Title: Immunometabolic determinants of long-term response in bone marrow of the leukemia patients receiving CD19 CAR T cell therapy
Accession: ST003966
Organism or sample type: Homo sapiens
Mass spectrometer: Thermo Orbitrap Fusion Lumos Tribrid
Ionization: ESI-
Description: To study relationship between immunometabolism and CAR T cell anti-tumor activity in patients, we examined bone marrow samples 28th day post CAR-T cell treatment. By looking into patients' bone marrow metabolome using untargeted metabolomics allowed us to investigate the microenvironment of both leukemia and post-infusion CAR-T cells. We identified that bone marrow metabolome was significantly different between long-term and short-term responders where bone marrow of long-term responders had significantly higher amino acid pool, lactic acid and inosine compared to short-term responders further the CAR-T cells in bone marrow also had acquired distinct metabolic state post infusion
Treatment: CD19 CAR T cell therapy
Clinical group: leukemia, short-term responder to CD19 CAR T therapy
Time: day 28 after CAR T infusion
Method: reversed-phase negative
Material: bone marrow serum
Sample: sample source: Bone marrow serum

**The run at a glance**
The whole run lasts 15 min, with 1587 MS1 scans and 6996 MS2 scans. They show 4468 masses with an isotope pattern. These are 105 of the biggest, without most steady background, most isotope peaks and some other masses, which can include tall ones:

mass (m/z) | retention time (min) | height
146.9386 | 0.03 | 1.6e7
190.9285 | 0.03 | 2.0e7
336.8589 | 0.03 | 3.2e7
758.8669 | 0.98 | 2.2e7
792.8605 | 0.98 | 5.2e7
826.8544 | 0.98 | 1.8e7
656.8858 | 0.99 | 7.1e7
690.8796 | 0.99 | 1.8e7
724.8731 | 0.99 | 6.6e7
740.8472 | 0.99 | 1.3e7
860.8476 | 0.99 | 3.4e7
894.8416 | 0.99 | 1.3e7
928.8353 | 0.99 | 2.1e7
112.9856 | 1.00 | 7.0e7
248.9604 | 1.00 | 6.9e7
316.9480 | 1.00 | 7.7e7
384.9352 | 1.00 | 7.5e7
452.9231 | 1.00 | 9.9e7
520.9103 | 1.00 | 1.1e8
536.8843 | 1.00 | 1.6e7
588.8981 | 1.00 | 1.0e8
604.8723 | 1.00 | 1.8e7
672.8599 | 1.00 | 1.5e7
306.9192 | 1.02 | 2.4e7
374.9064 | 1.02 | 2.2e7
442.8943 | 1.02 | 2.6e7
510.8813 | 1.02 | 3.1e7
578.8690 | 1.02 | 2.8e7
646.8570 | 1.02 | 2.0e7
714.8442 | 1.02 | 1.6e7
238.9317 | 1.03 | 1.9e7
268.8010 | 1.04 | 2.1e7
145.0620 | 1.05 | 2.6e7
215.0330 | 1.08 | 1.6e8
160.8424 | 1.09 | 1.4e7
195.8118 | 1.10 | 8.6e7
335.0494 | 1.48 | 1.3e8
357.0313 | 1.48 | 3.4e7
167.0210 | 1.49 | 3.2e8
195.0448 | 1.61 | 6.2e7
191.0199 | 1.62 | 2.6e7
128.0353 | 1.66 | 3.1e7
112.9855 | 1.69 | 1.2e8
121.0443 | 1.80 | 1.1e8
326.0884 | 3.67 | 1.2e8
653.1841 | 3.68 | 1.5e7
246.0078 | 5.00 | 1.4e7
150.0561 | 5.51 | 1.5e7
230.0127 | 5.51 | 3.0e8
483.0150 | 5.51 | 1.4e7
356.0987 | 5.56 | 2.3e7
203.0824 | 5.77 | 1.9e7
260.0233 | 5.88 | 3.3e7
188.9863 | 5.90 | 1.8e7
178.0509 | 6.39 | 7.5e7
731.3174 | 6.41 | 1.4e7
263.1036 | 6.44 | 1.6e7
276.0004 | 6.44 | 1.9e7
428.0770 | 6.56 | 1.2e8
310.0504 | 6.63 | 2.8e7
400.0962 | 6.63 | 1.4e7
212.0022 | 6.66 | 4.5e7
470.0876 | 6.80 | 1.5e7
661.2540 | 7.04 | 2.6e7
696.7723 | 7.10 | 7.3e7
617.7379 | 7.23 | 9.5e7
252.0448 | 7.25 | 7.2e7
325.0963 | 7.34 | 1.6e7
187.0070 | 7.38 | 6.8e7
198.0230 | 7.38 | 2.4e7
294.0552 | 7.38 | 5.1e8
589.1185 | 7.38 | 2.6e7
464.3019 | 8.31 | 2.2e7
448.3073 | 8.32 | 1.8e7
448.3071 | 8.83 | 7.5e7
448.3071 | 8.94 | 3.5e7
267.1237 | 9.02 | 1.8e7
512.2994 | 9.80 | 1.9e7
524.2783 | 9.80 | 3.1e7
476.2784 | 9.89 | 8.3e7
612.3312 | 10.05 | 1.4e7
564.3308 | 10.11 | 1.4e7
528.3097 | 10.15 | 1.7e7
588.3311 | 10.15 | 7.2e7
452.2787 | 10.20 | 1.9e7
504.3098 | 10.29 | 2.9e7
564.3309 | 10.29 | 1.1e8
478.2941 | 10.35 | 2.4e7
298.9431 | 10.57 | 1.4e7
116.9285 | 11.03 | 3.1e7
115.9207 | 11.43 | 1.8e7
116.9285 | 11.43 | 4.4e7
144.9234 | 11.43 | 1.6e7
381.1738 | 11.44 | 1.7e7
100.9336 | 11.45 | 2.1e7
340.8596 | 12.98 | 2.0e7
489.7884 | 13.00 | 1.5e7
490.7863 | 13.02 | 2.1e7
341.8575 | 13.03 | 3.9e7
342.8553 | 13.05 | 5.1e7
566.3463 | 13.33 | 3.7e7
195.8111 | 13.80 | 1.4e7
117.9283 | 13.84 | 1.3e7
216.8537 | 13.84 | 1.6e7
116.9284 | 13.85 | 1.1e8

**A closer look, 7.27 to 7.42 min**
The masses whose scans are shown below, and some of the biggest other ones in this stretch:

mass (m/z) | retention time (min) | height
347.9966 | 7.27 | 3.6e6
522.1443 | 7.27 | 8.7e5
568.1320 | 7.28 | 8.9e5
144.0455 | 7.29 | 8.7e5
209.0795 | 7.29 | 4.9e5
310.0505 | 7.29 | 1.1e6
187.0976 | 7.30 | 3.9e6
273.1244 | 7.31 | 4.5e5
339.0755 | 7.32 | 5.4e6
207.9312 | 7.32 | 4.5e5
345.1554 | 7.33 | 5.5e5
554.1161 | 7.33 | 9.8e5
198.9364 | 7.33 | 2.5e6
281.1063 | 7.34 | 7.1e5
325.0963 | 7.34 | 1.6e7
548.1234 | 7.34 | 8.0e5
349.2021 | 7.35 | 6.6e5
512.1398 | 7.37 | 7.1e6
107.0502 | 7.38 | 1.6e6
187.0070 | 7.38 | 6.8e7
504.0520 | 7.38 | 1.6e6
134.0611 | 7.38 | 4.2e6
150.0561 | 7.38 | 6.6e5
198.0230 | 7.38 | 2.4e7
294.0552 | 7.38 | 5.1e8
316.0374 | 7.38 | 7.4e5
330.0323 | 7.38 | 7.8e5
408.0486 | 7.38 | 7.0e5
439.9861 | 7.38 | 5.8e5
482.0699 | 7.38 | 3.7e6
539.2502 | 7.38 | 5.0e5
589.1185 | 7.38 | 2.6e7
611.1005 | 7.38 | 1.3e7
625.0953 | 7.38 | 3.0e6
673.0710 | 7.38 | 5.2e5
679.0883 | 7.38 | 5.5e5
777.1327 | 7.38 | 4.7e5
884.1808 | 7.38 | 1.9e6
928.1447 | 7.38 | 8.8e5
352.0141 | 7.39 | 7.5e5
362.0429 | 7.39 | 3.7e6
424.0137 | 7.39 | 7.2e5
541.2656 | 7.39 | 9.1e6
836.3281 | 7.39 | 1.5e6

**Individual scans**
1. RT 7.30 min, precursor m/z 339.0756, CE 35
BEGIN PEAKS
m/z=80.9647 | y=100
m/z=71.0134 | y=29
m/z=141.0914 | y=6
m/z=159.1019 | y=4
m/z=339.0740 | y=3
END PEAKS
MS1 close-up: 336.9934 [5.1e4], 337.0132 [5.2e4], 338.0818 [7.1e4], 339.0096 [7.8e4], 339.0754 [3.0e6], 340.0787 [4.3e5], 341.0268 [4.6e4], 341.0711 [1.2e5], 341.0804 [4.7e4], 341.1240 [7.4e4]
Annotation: Ion C12H19O9S-, likely [M-H]- of C12H20O9S; structure open. (p = 1.00). Likely class: Fatty Acyls.
Annotated peaks:
- 71.0134 C3H3O2-
- 80.9647 HO3S-
- 141.0914 C8H13O2-
- 339.0740 precursor

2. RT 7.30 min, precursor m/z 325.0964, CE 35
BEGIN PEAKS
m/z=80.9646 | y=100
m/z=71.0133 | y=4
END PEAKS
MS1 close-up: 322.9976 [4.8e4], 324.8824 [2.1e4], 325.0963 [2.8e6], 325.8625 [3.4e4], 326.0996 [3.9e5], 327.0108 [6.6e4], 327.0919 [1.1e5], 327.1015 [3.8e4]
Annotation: Ion C12H21O8S-, likely [M-H]- of C12H22O8S; structure open. (p = 1.00).
Annotated peaks:
- 71.0133 C3H3O2-
- 80.9646 HO3S-

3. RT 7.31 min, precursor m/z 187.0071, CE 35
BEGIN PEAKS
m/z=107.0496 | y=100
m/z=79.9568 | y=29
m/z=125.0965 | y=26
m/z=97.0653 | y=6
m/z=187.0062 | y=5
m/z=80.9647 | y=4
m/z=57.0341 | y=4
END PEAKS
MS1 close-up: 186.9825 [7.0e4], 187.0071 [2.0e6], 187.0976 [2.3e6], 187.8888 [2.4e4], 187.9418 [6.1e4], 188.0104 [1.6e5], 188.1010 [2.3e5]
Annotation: Ion C7H7O4S-, likely [M-H]- of C7H8O4S; structure open. (p = 0.99). Likely class: Organic sulfuric acids and derivatives.
Annotated peaks:
- 80.9647 HO3S-
- 107.0496 C7H7O-
- 187.0062 precursor
Structure candidates for C7H8O4S [M-H]-, most likely first:
- o-cresol sulfate, Cc1ccccc1OS(=O)(=O)O (0.10)
- p-Cresol sulfate, Cc1ccc(OS(=O)(=O)O)cc1 (0.09)
- (3-methylphenyl) hydrogen sulfate, Cc1cccc(OS(=O)(=O)O)c1 (0.04)
- not listed (0.77)

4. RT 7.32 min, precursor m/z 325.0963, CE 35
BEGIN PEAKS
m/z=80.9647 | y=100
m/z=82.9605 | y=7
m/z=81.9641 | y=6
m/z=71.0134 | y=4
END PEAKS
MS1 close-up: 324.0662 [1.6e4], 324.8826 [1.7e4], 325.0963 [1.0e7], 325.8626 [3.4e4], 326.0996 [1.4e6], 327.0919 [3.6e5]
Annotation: Ion C12H21O8S-, likely [M-H]- of C12H22O8S; structure open. (p = 0.98). Likely class: Fatty Acyls.
Annotated peaks:
- 71.0134 C3H3O2-
- 80.9647 HO3S-

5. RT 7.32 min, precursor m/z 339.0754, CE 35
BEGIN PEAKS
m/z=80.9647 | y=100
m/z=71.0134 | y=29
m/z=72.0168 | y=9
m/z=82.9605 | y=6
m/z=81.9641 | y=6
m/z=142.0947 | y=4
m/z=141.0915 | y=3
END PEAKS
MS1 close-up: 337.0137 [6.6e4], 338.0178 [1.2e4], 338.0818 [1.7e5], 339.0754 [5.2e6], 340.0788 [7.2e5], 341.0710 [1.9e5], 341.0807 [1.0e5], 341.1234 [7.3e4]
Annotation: Ion C12H19O9S-, likely [M-H]- of C12H20O9S; structure open. (p = 0.97). Likely class: Fatty Acyls.
Annotated peaks:
- 71.0134 C3H3O2-
- 80.9647 HO3S-

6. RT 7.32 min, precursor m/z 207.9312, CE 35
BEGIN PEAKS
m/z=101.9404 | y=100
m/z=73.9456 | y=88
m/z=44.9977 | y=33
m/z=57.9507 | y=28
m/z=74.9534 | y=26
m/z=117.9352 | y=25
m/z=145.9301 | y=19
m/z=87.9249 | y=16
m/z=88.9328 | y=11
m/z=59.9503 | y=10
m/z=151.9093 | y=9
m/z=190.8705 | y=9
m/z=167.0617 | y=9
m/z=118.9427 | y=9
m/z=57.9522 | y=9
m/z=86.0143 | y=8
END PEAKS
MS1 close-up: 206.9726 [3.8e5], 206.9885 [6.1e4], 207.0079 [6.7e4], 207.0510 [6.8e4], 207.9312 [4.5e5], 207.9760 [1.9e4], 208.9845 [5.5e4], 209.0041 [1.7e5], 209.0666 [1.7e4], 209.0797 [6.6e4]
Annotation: Reads as inorganic or metal-containing ion. (p = 0.80)

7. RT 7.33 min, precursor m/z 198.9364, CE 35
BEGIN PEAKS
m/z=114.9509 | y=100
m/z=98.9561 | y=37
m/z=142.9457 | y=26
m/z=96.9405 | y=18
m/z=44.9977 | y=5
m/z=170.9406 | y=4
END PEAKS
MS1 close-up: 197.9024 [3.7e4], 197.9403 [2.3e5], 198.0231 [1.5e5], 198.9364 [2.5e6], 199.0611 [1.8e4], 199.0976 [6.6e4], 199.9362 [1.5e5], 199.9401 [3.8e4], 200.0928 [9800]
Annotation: Reads as inorganic or metal-containing ion. (p = 0.80)

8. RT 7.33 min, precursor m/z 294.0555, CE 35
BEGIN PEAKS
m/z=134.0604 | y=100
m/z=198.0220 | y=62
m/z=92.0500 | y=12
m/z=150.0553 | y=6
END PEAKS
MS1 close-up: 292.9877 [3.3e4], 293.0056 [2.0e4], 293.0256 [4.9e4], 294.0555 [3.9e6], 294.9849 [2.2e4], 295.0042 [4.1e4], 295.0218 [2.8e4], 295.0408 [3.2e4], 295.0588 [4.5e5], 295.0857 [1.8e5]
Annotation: The ion is C12H12N3O4S-. (p = 1.00).
Annotated peaks:
- 92.0500 C6H6N-
- 134.0604 C8H8NO-
- 150.0553 C8H8NO2-
- 198.0220 C8H8NO3S-

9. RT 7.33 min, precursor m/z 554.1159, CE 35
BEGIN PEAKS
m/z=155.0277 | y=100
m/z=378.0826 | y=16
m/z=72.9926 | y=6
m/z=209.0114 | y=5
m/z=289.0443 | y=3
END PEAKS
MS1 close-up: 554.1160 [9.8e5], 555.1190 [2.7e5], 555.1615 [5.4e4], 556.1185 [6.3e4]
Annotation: Losses from the precursor: C6H8O6 to 378.0826. No formula scored well. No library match.

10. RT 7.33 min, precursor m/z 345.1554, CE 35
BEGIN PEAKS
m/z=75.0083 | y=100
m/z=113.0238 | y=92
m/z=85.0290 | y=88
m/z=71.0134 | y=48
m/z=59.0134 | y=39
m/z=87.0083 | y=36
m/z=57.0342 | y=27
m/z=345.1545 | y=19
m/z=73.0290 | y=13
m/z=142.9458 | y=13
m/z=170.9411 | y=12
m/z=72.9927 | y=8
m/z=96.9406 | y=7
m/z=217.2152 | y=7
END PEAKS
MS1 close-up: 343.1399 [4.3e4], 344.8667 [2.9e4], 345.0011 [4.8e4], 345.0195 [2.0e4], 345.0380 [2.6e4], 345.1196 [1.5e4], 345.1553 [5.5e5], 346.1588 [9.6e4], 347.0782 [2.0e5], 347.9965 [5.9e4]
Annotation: The ion is C16H25O8-. (p = 1.00).
Annotated peaks:
- 57.0342 C3H5O-
- 59.0134 C2H3O2-
- 71.0134 C3H3O2-
- 72.9927 C2HO3-
- 73.0290 C3H5O2-
- 75.0083 C2H3O3-
- 85.0290 C4H5O2-
- 87.0083 C3H3O3-
- 113.0238 C5H5O3-
- 345.1545 precursor

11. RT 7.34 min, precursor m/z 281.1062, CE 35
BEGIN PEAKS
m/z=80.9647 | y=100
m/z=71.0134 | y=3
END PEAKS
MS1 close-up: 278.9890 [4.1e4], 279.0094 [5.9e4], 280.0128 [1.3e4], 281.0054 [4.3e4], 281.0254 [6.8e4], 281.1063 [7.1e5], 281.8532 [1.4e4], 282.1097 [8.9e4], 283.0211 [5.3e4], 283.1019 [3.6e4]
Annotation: Ion formula probably C11H21O6S-. (p = 0.73).
Annotated peaks:
- 80.9647 HO3S-

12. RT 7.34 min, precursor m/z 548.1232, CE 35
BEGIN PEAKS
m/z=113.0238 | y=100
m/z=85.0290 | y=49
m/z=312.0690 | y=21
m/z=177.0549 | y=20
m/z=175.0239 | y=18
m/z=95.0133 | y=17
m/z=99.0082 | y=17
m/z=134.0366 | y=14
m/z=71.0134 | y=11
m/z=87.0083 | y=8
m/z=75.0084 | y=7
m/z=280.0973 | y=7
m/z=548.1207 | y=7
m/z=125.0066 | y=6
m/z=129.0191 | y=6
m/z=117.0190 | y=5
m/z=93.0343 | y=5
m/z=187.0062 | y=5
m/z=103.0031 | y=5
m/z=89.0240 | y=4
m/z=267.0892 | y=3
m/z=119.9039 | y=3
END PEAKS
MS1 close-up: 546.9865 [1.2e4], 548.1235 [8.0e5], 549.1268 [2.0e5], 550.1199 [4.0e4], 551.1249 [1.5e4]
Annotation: Candidate ion formulas, none certain: C25H26NO11S-, score 0.68. If right, neutral C25H27NO11S, [M-H]-. Assuming C25H26NO11S-: assigned ions: 312.0690 C17H14NO3S-, 187.0062 C7H7O4S-, 177.0549 C10H9O3-, 175.0239 C6H7O6-, 129.0191 C5H5O4-, 125.0066 C6H5OS-, 117.0190 C4H5O4-, 113.0238 C5H5O3-, 103.0031 C3H3O4-, 99.0082 C4H3O3-, 95.0133 C5H3O2-, 93.0343 C6H5O-, 89.0240 C3H5O3-, 87.0083 C3H3O3-, 85.0290 C4H5O2-, 75.0084 C2H3O3-, 71.0134 C3H3O2-. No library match.

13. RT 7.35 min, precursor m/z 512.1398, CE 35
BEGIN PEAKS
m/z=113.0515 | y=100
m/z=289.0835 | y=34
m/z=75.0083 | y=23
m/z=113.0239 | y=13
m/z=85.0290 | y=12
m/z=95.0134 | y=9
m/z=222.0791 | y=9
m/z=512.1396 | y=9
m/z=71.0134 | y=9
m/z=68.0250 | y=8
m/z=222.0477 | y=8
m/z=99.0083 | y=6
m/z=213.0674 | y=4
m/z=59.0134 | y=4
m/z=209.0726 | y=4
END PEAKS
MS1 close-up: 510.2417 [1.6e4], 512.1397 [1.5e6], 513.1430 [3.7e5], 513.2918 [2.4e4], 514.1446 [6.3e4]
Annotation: No formula scored well. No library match.

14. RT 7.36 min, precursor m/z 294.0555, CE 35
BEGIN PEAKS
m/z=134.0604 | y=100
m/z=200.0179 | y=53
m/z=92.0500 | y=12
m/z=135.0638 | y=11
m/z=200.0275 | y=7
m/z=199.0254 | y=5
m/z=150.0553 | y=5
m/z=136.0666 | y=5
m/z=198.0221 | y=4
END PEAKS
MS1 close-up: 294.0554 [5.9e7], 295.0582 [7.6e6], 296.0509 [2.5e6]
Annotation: [M-H]- of C12H13N3O4S: Acetyl-sulfamethoxazole, CC(=O)Nc1ccc(S(=O)(=O)Nc2cc(C)on2)cc1, or an isomer much like it. (p = 1.00).
Annotated peaks:
- 92.0500 C6H6N-
- 134.0604 C8H8NO-
- 150.0553 C8H8NO2-
- 200.0275 C10H6N3S-
Structure candidates for C12H13N3O4S [M-H]-, most likely first:
- Acetyl-sulfamethoxazole, CC(=O)Nc1ccc(S(=O)(=O)Nc2cc(C)on2)cc1 (0.49)
- not listed (0.51)

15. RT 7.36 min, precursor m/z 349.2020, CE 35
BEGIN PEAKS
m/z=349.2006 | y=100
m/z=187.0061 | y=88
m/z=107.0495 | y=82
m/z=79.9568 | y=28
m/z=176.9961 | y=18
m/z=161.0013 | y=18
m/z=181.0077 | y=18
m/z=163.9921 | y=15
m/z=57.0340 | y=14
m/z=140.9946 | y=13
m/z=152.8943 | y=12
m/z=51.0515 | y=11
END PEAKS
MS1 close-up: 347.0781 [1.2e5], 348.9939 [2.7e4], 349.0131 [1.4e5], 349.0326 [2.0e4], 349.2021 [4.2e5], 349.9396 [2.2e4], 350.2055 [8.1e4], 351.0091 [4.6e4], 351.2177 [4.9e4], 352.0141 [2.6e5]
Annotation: Ion formula probably C20H29O5-. Some main peaks are unassigned, so the spectrum may be mixed.

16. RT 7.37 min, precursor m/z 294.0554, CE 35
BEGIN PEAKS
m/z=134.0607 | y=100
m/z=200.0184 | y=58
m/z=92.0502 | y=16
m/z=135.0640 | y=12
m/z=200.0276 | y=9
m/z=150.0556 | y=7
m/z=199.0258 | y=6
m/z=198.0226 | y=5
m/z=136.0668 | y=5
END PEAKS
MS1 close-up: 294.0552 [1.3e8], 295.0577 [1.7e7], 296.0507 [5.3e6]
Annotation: [M-H]- of C12H13N3O4S: Acetyl-sulfamethoxazole, CC(=O)Nc1ccc(S(=O)(=O)Nc2cc(C)on2)cc1, or an isomer much like it. (p = 1.00).
Annotated peaks:
- 92.0502 C6H6N-
- 134.0607 C8H8NO-
- 150.0556 C8H8NO2-
- 198.0226 C8H8NO3S-
- 200.0276 C10H6N3S-
Structure candidates for C12H13N3O4S [M-H]-, most likely first:
- Acetyl-sulfamethoxazole, CC(=O)Nc1ccc(S(=O)(=O)Nc2cc(C)on2)cc1 (0.49)
- not listed (0.51)

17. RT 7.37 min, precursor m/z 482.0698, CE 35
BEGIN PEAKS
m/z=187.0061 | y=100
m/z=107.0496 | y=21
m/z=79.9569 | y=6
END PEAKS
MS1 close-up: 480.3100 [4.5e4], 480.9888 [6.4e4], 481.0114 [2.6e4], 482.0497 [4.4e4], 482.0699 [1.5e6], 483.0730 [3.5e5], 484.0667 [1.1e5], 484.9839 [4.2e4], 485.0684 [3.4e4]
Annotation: Ion formula probably C19H20N3O8S2-. (p = 0.70).
Annotated peaks:
- 107.0496 C7H7O-
- 187.0061 C7H7O4S-

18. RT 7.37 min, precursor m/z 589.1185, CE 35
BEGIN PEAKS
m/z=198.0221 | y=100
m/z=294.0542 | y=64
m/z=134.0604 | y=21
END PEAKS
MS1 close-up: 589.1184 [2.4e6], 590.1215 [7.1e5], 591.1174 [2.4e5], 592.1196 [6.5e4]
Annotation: Elutes with scan 14, and together they fit one molecule, C12H13N3O4S, as [M-H]- there and [2M-H]- here. So this ion is probably C24H25N6O8S2-.
Annotated peaks:
- 134.0604 C8H8NO-
- 198.0221 C8H8NO3S-

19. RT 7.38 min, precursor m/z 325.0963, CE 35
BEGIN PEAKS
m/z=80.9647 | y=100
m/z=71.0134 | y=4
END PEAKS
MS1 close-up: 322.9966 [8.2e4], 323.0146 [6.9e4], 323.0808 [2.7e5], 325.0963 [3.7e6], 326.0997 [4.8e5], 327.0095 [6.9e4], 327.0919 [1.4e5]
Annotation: Ion C12H21O8S-, likely [M-H]- of C12H22O8S; structure open. (p = 1.00).
Annotated peaks:
- 80.9647 HO3S-

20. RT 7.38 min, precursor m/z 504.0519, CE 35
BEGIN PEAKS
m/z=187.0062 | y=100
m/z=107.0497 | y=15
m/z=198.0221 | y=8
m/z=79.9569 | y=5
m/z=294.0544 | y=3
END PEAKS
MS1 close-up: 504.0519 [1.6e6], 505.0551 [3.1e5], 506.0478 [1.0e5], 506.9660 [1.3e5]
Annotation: Candidate ion formulas, none certain: C21H15FN3O9S-, score 0.35. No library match.

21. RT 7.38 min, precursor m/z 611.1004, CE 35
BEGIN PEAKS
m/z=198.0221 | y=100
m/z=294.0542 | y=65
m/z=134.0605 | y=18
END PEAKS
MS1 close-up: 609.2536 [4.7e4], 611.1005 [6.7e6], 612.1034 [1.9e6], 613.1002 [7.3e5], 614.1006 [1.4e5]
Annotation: Comes out with scan 14, and the two masses fit one molecule, C12H13N3O4S, as [M-H]- there and [2M+Na-2H]- here. That would make the ion C24H24N6NaO8S2-.
Annotated peaks:
- 134.0605 C8H8NO-
- 198.0221 C8H8NO3S-

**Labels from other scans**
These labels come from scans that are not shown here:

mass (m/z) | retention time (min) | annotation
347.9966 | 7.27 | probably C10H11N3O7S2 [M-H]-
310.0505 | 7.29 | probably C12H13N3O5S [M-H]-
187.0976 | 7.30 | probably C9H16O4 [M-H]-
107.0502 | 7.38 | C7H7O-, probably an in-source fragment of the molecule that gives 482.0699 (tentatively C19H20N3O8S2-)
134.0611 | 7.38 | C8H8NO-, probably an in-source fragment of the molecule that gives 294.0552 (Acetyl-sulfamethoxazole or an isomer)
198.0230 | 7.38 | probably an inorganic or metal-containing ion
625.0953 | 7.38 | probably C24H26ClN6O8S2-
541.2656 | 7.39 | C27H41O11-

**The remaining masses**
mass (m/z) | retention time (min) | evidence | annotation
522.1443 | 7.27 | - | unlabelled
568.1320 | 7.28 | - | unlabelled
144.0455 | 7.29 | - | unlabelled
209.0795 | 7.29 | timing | probably [M+Na-2H]- of the molecule that gives 187.0976 (C9H16O4)
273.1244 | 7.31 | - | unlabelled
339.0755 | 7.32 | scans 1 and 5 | probably C12H20O9S [M-H]-
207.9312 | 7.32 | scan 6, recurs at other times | probably an inorganic or metal-containing ion (perhaps background, or a peak's tail)
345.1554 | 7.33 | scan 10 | C16H25O8-
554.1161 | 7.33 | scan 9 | unlabelled
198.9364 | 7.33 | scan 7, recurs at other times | probably an inorganic or metal-containing ion (perhaps background, or a peak's tail)
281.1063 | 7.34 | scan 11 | tentatively C11H21O6S-
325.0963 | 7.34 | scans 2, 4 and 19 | probably C12H22O8S [M-H]-
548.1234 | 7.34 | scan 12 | unlabelled
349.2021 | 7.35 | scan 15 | tentatively C20H29O5- (the spectrum may be mixed)
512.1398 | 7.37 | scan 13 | unlabelled
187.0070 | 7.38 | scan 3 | probably C7H8O4S [M-H]-
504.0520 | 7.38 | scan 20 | unlabelled
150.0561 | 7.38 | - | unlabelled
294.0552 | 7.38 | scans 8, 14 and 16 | Acetyl-sulfamethoxazole or an isomer, C12H13N3O4S [M-H]-
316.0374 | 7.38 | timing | probably [M+Na-2H]- of the molecule that gives 294.0552 (Acetyl-sulfamethoxazole or an isomer)
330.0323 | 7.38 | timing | probably [M+Cl]- of the molecule that gives 294.0552 (Acetyl-sulfamethoxazole or an isomer)
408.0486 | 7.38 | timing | probably [M+CF3COO]- of the molecule that gives 294.0552 (Acetyl-sulfamethoxazole or an isomer)
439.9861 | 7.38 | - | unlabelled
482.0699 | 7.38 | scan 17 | tentatively C19H20N3O8S2-
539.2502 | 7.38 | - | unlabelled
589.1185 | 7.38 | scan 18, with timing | probably [2M-H]- of the molecule that gives 294.0552 (Acetyl-sulfamethoxazole or an isomer)
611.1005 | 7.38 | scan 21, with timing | probably [2M+Na-2H]- of the molecule that gives 294.0552 (Acetyl-sulfamethoxazole or an isomer)
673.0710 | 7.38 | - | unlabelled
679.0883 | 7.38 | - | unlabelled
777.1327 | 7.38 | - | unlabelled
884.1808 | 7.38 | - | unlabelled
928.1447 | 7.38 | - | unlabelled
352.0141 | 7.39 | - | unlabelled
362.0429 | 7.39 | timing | probably [M-H+HCOONa]- of the molecule that gives 294.0552 (Acetyl-sulfamethoxazole or an isomer)
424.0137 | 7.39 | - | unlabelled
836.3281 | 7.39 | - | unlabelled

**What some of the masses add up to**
- At 7.30 min, 2 masses probably come from one molecule, C9H16O4: 187.0976 [M-H]- and 209.0795 [M+Na-2H]-.
- At 7.38 min, 8 masses probably come from one molecule, Acetyl-sulfamethoxazole or an isomer (C12H13N3O4S): 294.0552 [M-H]-, 330.0323 [M+Cl]-, 316.0374 [M+Na-2H]-, 362.0429 [M-H+HCOONa]-, 408.0486 [M+CF3COO]-, 589.1185 [2M-H]-, 611.1005 [2M+Na-2H]- and 134.0611 fragment.